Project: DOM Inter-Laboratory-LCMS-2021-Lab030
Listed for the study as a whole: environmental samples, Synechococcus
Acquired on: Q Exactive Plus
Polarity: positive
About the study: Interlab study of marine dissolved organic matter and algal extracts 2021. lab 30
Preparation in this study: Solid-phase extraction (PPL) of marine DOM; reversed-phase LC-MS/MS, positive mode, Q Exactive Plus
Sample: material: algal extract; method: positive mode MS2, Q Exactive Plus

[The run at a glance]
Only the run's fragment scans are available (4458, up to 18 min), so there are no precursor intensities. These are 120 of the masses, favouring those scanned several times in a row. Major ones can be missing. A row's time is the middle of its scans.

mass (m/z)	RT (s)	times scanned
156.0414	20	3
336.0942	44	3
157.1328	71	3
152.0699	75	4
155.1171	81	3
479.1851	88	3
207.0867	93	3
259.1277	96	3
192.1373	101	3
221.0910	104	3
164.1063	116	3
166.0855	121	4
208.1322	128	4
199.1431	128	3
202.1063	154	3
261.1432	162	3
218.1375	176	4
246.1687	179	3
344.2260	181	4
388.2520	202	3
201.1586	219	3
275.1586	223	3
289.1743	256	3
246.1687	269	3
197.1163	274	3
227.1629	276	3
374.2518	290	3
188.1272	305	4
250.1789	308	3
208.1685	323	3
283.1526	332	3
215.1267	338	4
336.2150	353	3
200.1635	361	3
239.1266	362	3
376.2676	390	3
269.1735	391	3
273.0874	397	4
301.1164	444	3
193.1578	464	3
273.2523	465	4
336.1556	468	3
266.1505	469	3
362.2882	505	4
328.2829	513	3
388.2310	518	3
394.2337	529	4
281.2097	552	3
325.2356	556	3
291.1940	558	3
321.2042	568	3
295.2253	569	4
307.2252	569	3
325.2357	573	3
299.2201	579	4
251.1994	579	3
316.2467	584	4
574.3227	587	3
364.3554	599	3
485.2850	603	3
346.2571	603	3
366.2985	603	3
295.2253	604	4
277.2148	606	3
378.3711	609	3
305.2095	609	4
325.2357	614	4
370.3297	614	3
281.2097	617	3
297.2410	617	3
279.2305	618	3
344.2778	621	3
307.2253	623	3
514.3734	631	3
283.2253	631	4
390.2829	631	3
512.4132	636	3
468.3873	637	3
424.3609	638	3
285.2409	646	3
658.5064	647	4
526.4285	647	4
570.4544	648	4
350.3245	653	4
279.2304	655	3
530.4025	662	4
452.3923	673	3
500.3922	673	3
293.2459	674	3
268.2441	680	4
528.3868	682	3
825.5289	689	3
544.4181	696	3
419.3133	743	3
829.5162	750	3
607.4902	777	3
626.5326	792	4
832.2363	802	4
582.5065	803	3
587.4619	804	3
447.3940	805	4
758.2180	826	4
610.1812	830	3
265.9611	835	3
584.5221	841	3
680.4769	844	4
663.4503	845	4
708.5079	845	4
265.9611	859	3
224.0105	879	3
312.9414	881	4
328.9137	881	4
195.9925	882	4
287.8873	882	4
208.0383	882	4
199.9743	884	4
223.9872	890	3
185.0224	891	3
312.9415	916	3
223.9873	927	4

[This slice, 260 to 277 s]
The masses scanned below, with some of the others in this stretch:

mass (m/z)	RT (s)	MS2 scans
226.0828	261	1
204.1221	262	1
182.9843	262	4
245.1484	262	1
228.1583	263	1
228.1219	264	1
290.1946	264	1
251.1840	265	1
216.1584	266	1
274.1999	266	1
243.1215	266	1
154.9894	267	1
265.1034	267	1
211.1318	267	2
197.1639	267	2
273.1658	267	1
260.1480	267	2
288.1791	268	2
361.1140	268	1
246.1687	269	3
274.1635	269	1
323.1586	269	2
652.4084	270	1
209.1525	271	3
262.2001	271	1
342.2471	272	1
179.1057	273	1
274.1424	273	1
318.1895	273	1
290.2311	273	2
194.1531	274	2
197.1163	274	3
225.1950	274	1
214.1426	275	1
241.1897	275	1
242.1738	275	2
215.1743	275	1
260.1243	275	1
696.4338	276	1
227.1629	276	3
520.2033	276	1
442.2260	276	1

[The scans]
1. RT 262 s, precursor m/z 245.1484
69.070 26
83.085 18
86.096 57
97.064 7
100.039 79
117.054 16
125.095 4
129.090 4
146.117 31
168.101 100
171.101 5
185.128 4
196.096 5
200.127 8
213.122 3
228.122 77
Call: Ion formula C11H21N2O4+; adduct and structure open. (p = 0.99).
Peaks: 228.122 C11H18NO4+ (NH3 lost) | 200.127 C10H18NO3+ (CH3NO lost) | 196.096 C10H14NO3+ | 185.128 C9H17N2O2+ (C2H4O2 lost) | 171.101 C9H15O3+ (C2H6N2O lost) | 168.101 C9H14NO2+ (C2H7NO2 lost) | 146.117 C7H16NO2+ (C4H5NO2 lost) | 129.090 C7H13O2+ | 117.054 C5H9O3+ | 100.039 C4H6NO2+ | 97.064 C6H9O+ | 86.096 C5H12N+ | 83.085 C6H11+ | 69.070 C5H9+

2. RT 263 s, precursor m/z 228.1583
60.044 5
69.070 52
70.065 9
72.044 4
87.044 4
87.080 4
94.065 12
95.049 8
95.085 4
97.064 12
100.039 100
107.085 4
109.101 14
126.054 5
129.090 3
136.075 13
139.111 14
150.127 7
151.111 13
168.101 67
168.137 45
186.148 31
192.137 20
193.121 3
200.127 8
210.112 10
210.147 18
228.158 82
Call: Ion formula C12H22NO3+; adduct and structure open. (p = 0.98).
Peaks: 228.158 C12H22NO3+ precursor | 210.147 C12H20NO2+ (H2O lost) | 200.127 C10H18NO3+ (C2H4 lost) | 192.137 C12H18NO+ (2 H2O lost) | 186.148 C10H20NO2+ (C2H2O lost) | 168.137 C10H18NO+ (C2H4O2 lost) | 168.101 C9H14NO2+ (C3H8O lost) | 151.111 C10H15O+ (C2H7NO2 lost) | 150.127 C10H16N+ (C2H6O3 lost) | 139.111 C9H15O+ (C3H7NO2 lost) | 126.054 C6H8NO2+ | 109.101 C8H13+ | 107.085 C8H11+ | 100.039 C4H6NO2+ | 97.064 C6H9O+ | 95.049 C6H7O+ | 94.065 C6H8N+ | 72.044 C3H6NO+ | 70.065 C4H8N+ | 69.070 C5H9+ | 60.044 C2H6NO+

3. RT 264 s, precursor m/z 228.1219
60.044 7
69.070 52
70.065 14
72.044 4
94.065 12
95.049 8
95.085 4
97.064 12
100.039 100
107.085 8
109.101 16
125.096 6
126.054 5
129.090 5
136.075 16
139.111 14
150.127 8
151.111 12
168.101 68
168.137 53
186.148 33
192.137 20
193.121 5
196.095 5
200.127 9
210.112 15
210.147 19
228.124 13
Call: Ion formula C11H18NO4+; adduct and structure open. (p = 0.99).
Peaks: 228.124 C11H18NO4+ precursor | 210.112 C11H16NO3+ (H2O lost) | 200.127 C10H18NO3+ (CO lost) | 196.095 C10H14NO3+ (CH4O lost) | 168.101 C9H14NO2+ (C2H4O2 lost) | 151.111 C10H15O+ (CH3NO3 lost) | 150.127 C10H16N+ (CH2O4 lost) | 139.111 C9H15O+ (C2H3NO3 lost) | 136.075 C8H10NO+ (C3H8O3 lost) | 129.090 C7H13O2+ (C4H5NO2 lost) | 126.054 C6H8NO2+ | 125.096 C8H13O+ | 109.101 C8H13+ | 107.085 C8H11+ | 100.039 C4H6NO2+ | 97.064 C6H9O+ | 95.085 C7H11+ | 95.049 C6H7O+ | 94.065 C6H8N+ | 72.044 C3H6NO+ | 70.065 C4H8N+ | 69.070 C5H9+ | 60.044 C2H6NO+

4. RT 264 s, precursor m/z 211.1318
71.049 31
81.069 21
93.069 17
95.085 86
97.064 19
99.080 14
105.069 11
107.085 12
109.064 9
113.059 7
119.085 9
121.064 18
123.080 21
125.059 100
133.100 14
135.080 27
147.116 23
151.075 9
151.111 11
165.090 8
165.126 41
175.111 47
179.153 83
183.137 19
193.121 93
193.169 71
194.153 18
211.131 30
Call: Ion formula C12H19O3+; adduct and structure open. (p = 1.00).
Peaks: 211.131 C12H19O3+ precursor | 193.121 C12H17O2+ (H2O lost) | 183.137 C11H19O2+ (CO lost) | 175.111 C12H15O+ (2 H2O lost) | 165.126 C11H17O+ (CH2O2 lost) | 165.090 C10H13O2+ (C2H6O lost) | 151.111 C10H15O+ (C2H4O2 lost) | 151.075 C9H11O2+ (C3H8O lost) | 147.116 C11H15+ (CH2O2 + H2O lost) | 135.080 C9H11O+ (C3H8O2 lost) | 133.100 C10H13+ (C2H6O3 lost) | 125.059 C7H9O2+ (C5H10O lost) | 123.080 C8H11O+ (C4H8O2 lost) | 121.064 C8H9O+ (C4H10O2 lost) | 119.085 C9H11+ (C3H8O3 lost) | 113.059 C6H9O2+ (C6H10O lost) | 109.064 C7H9O+ | 107.085 C8H11+ | 105.069 C8H9+ | 99.080 C6H11O+ | 97.064 C6H9O+ | 95.085 C7H11+ | 93.069 C7H9+ | 81.069 C6H9+ | 71.049 C4H7O+

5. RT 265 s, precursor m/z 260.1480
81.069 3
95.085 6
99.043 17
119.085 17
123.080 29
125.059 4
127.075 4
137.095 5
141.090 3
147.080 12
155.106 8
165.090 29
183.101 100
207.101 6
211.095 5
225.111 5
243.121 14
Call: Ion formula C12H22NO5+; adduct and structure open. (p = 1.00).
Peaks: 243.121 C12H19O5+ (NH3 lost) | 225.111 C12H17O4+ (H2O + NH3 lost) | 211.095 C11H15O4+ | 207.101 C12H15O3+ (2 H2O + NH3 lost) | 183.101 C10H15O3+ (C2H7NO2 lost) | 165.090 C10H13O2+ | 155.106 C9H15O2+ | 147.080 C10H11O+ | 137.095 C9H13O+ | 123.080 C8H11O+ | 119.085 C9H11+ | 99.043 C5H7O2+ | 95.085 C7H11+

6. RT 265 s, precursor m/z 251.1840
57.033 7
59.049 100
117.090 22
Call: Tentatively Tetrapropylene glycol, CC(O)COC(C)COC(C)COC(C)CO (C12H26O5, [M+H]+). (p = 0.53). Class: Organooxygen compounds.
Chance of each structure for C12H26O5 [M+H]+: Tetrapropylene glycol, CC(O)COC(C)COC(C)COC(C)CO (0.53) | CC(O)COCC(C)OC(C)COCC(C)O (0.07) | 1-[2-[2-(2-hydroxypropoxy)propoxy]propoxy]propan-2-ol, CC(O)COCC(C)OCC(C)OCC(C)O (0.06) | 3-[3-[3-(3-hydroxypropoxy)propoxy]propoxy]propan-1-ol, OCCCOCCCOCCCOCCCO (0.04) | other (0.30)
Peaks: 117.090 C6H13O2+ | 59.049 C3H7O+ | 57.033 C3H5O+

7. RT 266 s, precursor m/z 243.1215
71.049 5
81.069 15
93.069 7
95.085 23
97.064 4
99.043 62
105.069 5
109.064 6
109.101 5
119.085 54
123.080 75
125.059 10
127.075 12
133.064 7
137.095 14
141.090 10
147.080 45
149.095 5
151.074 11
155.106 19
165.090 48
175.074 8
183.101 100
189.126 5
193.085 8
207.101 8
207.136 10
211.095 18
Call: Likely formula C12H18O5 ([M+H]+, ion C12H19O5+). (p = 0.87).
Peaks: 211.095 C11H15O4+ (CH4O lost) | 207.101 C12H15O3+ (2 H2O lost) | 193.085 C11H13O3+ | 183.101 C10H15O3+ (C2H4O2 lost) | 175.074 C11H11O2+ | 165.090 C10H13O2+ (C2H6O3 lost) | 155.106 C9H15O2+ (C3H4O3 lost) | 151.074 C9H11O2+ (C3H8O3 lost) | 149.095 C10H13O+ (C2H6O4 lost) | 147.080 C10H11O+ | 141.090 C8H13O2+ | 137.095 C9H13O+ | 133.064 C9H9O+ | 127.075 C7H11O2+ | 125.059 C7H9O2+ | 123.080 C8H11O+ | 119.085 C9H11+ | 109.101 C8H13+ | 109.064 C7H9O+ | 105.069 C8H9+ | 99.043 C5H7O2+ | 97.064 C6H9O+ | 95.085 C7H11+ | 93.069 C7H9+ | 81.069 C6H9+ | 71.049 C4H7O+

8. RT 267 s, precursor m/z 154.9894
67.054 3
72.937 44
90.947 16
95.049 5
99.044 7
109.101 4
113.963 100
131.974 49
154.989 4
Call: Reads as inorganic or metal-containing ion. (p = 0.80)

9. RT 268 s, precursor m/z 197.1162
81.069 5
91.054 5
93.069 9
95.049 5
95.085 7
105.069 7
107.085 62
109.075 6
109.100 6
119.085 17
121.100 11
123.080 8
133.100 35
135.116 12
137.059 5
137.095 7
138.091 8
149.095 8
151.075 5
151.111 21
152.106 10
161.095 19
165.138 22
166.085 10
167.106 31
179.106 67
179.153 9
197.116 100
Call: Likely formula C11H16O3 ([M+H]+, ion C11H17O3+). (p = 0.96).
Peaks: 197.116 C11H17O3+ precursor | 179.106 C11H15O2+ (H2O lost) | 167.106 C10H15O2+ (CH2O lost) | 161.095 C11H13O+ (2 H2O lost) | 151.111 C10H15O+ (CH2O2 lost) | 151.075 C9H11O2+ (C2H6O lost) | 149.095 C10H13O+ (CH4O2 lost) | 137.095 C9H13O+ (C2H4O2 lost) | 137.059 C8H9O2+ (C3H8O lost) | 135.116 C10H15+ (CH2O3 lost) | 133.100 C10H13+ (CH2O2 + H2O lost) | 123.080 C8H11O+ (C3H6O2 lost) | 121.100 C9H13+ (C2H4O3 lost) | 119.085 C9H11+ (C2H6O3 lost) | 109.100 C8H13+ (C3H4O3 lost) | 107.085 C8H11+ (C3H6O3 lost) | 105.069 C8H9+ (C3H8O3 lost) | 95.085 C7H11+ | 95.049 C6H7O+ | 93.069 C7H9+ | 91.054 C7H7+ | 81.069 C6H9+

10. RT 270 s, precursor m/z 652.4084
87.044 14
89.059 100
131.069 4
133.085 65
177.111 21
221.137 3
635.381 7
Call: Formula C28H58O15, ion [M+NH4]+. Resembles HO-PEG14-OH (O(CCOCCOCCOCCOCCO)CCOCCOCCOCCOCCOCCOCCOCCOCCO) but not peak for peak; possibly an isomer.
Peaks: 221.137 C10H21O5+ | 177.111 C8H17O4+ | 133.085 C6H13O3+ | 131.069 C6H11O3+ | 89.059 C4H9O2+ | 87.044 C4H7O2+

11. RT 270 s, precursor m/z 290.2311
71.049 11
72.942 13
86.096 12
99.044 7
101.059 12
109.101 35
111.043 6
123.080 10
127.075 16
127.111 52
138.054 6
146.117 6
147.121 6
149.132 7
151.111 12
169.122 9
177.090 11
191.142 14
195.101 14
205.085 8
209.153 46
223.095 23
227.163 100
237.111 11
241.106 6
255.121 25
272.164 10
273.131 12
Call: Best ion formula, uncertain: C15H32NO4+. (p = 0.85).
Peaks: 227.163 C13H23O3+ | 209.153 C13H21O2+ | 191.142 C13H19O+ | 151.111 C10H15O+ | 149.132 C11H17+ | 127.111 C8H15O+ | 127.075 C7H11O2+ | 123.080 C8H11O+ | 111.043 C6H7O2+ | 109.101 C8H13+ | 101.059 C5H9O2+ | 99.044 C5H7O2+ | 71.049 C4H7O+

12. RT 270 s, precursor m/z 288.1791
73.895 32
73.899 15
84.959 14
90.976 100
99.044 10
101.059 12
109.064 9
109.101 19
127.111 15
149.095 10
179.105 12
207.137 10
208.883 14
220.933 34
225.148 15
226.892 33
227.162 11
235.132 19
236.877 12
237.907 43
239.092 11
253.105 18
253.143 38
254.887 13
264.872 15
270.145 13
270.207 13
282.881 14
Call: Best ion formula, uncertain: C14H26NO5+. This scan alone may not settle the call.

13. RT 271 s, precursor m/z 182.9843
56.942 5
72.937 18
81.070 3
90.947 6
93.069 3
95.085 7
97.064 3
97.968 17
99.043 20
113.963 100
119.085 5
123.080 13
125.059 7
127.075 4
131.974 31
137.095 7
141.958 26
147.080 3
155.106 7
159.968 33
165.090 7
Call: Reads as inorganic or metal-containing ion. (p = 0.80)

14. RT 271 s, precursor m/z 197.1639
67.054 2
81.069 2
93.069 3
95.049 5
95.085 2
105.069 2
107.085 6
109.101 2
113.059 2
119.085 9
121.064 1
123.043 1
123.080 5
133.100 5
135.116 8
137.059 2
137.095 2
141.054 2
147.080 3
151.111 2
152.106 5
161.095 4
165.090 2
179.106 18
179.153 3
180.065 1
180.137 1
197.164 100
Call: Best ion formula, uncertain: C11H21N2O+. (p = 0.79).
Peaks: 197.164 C11H21N2O+ precursor | 180.137 C11H18NO+ (NH3 lost) | 179.153 C11H19N2+ (H2O lost) | 152.106 C9H14NO+ (C2H7N lost) | 151.111 C10H15O+ (CH6N2 lost) | 137.095 C9H13O+ (C2H8N2 lost) | 135.116 C10H15+ (CH6N2O lost) | 133.100 C10H13+ | 123.080 C8H11O+ (C3H10N2 lost) | 119.085 C9H11+ | 109.101 C8H13+ (C3H8N2O lost) | 107.085 C8H11+ (C3H10N2O lost) | 105.069 C8H9+ | 95.085 C7H11+ | 95.049 C6H7O+ | 93.069 C7H9+ | 81.069 C6H9+ | 67.054 C5H7+

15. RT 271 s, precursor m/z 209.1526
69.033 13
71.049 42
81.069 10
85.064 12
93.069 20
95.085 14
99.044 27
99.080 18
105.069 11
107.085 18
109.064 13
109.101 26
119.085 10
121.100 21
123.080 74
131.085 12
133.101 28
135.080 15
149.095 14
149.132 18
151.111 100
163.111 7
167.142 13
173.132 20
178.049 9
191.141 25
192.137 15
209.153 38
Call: Ion formula C13H21O2+; adduct and structure open. (p = 1.00).
Peaks: 209.153 C13H21O2+ precursor | 173.132 C13H17+ (2 H2O lost) | 167.142 C11H19O+ (C2H2O lost) | 163.111 C11H15O+ (C2H6O lost) | 151.111 C10H15O+ (C3H6O lost) | 149.132 C11H17+ (C2H4O2 lost) | 149.095 C10H13O+ (C3H8O lost) | 135.080 C9H11O+ (C4H10O lost) | 133.101 C10H13+ (C3H8O2 lost) | 131.085 C10H11+ | 123.080 C8H11O+ (C5H10O lost) | 121.100 C9H13+ (C4H8O2 lost) | 119.085 C9H11+ (C4H10O2 lost) | 109.101 C8H13+ | 109.064 C7H9O+ | 107.085 C8H11+ | 105.069 C8H9+ | 99.080 C6H11O+ | 99.044 C5H7O2+ | 95.085 C7H11+ | 93.069 C7H9+ | 85.064 C5H9O+ | 81.069 C6H9+ | 71.049 C4H7O+ | 69.033 C4H5O+

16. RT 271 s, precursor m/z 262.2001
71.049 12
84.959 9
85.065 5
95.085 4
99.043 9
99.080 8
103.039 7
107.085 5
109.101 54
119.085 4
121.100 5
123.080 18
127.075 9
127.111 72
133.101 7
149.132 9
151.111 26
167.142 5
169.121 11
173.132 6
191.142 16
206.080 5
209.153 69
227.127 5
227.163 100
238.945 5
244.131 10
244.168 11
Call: Likely formula C13H24O4 ([M+NH4]+, ion C13H28NO4+). (p = 0.97).
Chance of each structure for C13H24O4 [M+NH4]+: CC(=O)CCC(O)C1(C)CCC(C(C)(C)O)O1 (0.11) | other (0.89)
Peaks: 227.163 C13H23O3+ (H2O + NH3 lost) | 209.153 C13H21O2+ (2 H2O + NH3 lost) | 191.142 C13H19O+ | 173.132 C13H17+ | 169.121 C10H17O2+ | 167.142 C11H19O+ | 151.111 C10H15O+ | 149.132 C11H17+ | 133.101 C10H13+ | 127.111 C8H15O+ | 127.075 C7H11O2+ | 123.080 C8H11O+ | 121.100 C9H13+ | 119.085 C9H11+ | 109.101 C8H13+ | 107.085 C8H11+ | 103.039 C4H7O3+ | 99.080 C6H11O+ | 99.043 C5H7O2+ | 95.085 C7H11+ | 85.065 C5H9O+ | 71.049 C4H7O+

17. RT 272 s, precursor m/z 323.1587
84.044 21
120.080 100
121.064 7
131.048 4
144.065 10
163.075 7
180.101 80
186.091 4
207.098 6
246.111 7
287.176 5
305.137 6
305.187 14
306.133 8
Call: Ion formula C16H23N2O5+; adduct and structure open. (p = 1.00).
Peaks: 306.133 C16H20NO5+ (NH3 lost) | 246.111 C14H16NO3+ (C2H7NO2 lost) | 186.091 C12H12NO+ | 180.101 C10H14NO2+ | 163.075 C10H11O2+ | 144.065 C6H10NO3+ | 131.048 C9H7O+ | 121.064 C8H9O+ | 120.080 C8H10N+ | 84.044 C4H6NO+

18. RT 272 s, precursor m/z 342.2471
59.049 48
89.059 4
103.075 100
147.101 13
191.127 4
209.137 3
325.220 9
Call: Likely formula C15H32O7 ([M+NH4]+, ion C15H36NO7+). (p = 0.99).
Chance of each structure for C15H32O7 [M+NH4]+: CCOCCOCCOCCOCCOCCOCCOC (0.13) | COCCOCCOCCOCCOCCCOCCCO (in silico) (0.04) | COCCOCCCOCCOCCOCCOCCOC (in silico) (0.04) | COCCOCCOCCOCCOCC(C)OCC(C)O (in silico) (0.03) | other (0.76)
Peaks: 325.220 C15H33O7+ (NH3 lost) | 147.101 C7H15O3+ | 103.075 C5H11O2+ | 89.059 C4H9O2+ | 59.049 C3H7O+

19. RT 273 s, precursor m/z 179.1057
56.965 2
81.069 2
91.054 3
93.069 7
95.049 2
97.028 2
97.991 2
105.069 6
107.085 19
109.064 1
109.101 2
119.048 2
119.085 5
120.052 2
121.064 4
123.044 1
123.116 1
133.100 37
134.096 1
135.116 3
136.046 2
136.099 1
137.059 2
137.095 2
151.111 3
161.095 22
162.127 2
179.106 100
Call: Elutes with scan 9, and the two masses fit one molecule, C11H16O3, as [M+H]+ there and [M+H-H2O]+ here. That would make the ion C11H15O2+.
Peaks: 179.106 C11H15O2+ precursor | 161.095 C11H13O+ (H2O lost) | 151.111 C10H15O+ (CO lost) | 137.095 C9H13O+ (C2H2O lost) | 137.059 C8H9O2+ (C3H6 lost) | 135.116 C10H15+ (CO2 lost) | 133.100 C10H13+ (CH2O2 lost) | 121.064 C8H9O+ (C3H6O lost) | 119.085 C9H11+ (C2H4O2 lost) | 119.048 C8H7O+ (C3H8O lost) | 109.101 C8H13+ (C3H2O2 lost) | 109.064 C7H9O+ (C4H6O lost) | 107.085 C8H11+ (C3H4O2 lost) | 105.069 C8H9+ (C3H6O2 lost) | 97.028 C5H5O2+ (C6H10 lost) | 95.049 C6H7O+ (C5H8O lost) | 93.069 C7H9+ (C4H6O2 lost) | 91.054 C7H7+ (C4H8O2 lost) | 81.069 C6H9+ (C5H6O2 lost)

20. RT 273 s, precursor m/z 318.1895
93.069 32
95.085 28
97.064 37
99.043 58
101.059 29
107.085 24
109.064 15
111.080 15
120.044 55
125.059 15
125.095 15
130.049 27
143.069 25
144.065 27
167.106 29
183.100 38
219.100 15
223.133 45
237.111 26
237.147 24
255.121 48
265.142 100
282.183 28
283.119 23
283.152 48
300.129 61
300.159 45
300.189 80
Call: Best ion formula, uncertain: C15H28NO6+. (p = 0.60).
Chance of each structure for C15H24O6 [M+NH4]+: CC1CCC2C(C)(O)C(O)OC3OC4(C)CCC1C32OO4 (0.14) | other (0.86)
Peaks: 283.152 C15H23O5+ (H2O + NH3 lost) | 265.142 C15H21O4+ (2 H2O + NH3 lost) | 255.121 C13H19O5+ | 237.147 C14H21O3+ | 237.111 C13H17O4+ | 223.133 C13H19O3+ | 219.100 C13H15O3+ | 183.100 C10H15O3+ | 167.106 C10H15O2+ | 144.065 C6H10NO3+ | 143.069 C7H11O3+ | 130.049 C5H8NO3+ | 125.095 C8H13O+ | 125.059 C7H9O2+ | 120.044 C7H6NO+ | 111.080 C7H11O+ | 109.064 C7H9O+ | 107.085 C8H11+ | 101.059 C5H9O2+ | 99.043 C5H7O2+ | 97.064 C6H9O+ | 95.085 C7H11+ | 93.069 C7H9+

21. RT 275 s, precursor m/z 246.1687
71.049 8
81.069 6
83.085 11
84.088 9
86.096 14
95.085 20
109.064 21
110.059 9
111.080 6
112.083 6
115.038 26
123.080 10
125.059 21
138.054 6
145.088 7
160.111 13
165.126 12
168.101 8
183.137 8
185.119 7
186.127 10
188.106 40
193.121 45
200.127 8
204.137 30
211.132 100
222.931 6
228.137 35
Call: Likely formula C12H20O4 ([M+NH4]+, ion C12H24NO4+). (p = 0.95).
Peaks: 211.132 C12H19O3+ (H2O + NH3 lost) | 200.127 C10H18NO3+ (C2H6O lost) | 193.121 C12H17O2+ (2 H2O + NH3 lost) | 183.137 C11H19O2+ (CH5NO2 lost) | 168.101 C9H14NO2+ | 165.126 C11H17O+ | 160.111 C11H14N+ | 125.059 C7H9O2+ | 123.080 C8H11O+ | 115.038 C5H7O3+ | 111.080 C7H11O+ | 109.064 C7H9O+ | 95.085 C7H11+ | 83.085 C6H11+ | 81.069 C6H9+ | 71.049 C4H7O+

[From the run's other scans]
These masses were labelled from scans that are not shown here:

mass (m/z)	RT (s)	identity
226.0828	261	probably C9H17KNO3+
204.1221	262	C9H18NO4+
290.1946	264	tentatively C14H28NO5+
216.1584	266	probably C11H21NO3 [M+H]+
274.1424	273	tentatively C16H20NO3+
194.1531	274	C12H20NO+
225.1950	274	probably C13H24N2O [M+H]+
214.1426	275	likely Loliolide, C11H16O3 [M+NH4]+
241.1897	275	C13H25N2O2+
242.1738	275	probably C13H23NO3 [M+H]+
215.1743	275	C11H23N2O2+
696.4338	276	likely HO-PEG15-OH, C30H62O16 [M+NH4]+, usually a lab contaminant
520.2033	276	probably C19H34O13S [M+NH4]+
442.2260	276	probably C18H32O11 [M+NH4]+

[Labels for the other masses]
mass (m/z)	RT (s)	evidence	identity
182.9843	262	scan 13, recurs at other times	probably an inorganic or metal-containing ion (perhaps background, or a peak's tail)
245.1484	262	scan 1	C11H21N2O4+
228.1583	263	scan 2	C12H22NO3+
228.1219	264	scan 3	C11H18NO4+
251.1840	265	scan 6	tentatively Tetrapropylene glycol, C12H26O5 [M+H]+, usually a lab contaminant
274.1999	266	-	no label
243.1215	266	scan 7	probably C12H18O5 [M+H]+
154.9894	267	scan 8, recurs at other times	probably an inorganic or metal-containing ion (perhaps background, or a peak's tail)
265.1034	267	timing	probably [M+Na]+ of the molecule that gives 243.1215 (C12H18O5)
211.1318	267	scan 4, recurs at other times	C12H19O3+ (perhaps background, or a peak's tail)
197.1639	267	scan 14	tentatively C11H21N2O+
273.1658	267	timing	probably [M+Na]+ of the molecule that gives 251.1840 (tentatively Tetrapropylene glycol), usually a lab contaminant
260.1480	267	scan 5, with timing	probably [M+NH4]+ of the molecule that gives 243.1215 (C12H18O5)
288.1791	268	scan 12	tentatively C14H26NO5+
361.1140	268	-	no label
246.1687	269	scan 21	probably C12H20O4 [M+NH4]+
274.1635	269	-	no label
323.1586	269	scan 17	C16H23N2O5+
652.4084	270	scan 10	tentatively HO-PEG14-OH or an isomer, C28H58O15 [M+NH4]+, usually a lab contaminant
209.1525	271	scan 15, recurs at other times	C13H21O2+ (perhaps background, or a peak's tail)
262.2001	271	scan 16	probably C13H24O4 [M+NH4]+
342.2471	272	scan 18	probably C15H32O7 [M+NH4]+
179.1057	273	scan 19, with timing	probably [M+H-H2O]+ of the molecule that gives 214.1426 (likely Loliolide)
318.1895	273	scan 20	tentatively C15H28NO6+
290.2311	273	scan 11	tentatively C15H32NO4+
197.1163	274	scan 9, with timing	probably [M+H]+ of the molecule that gives 214.1426 (likely Loliolide)
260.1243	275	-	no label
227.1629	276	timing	probably [M+H-H2O]+ of the molecule that gives 262.2001 (C13H24O4)

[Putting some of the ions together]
- At 265 s, 2 masses probably come from one molecule, tentatively Tetrapropylene glycol (C12H26O5), usually a lab contaminant: 251.1840 [M+H]+ and 273.1658 [M+Na]+.
- At 266 s, 3 masses probably come from one molecule, C12H18O5: 243.1215 [M+H]+, 265.1034 [M+Na]+ and 260.1480 [M+NH4]+.
- At 271 s, 2 masses probably come from one molecule, C13H24O4: 262.2001 [M+NH4]+ and 227.1629 [M+H-H2O]+.
- At 275 s, 3 masses probably come from one molecule, likely Loliolide (C11H16O3): 214.1426 [M+NH4]+, 197.1163 [M+H]+ and 179.1057 [M+H-H2O]+.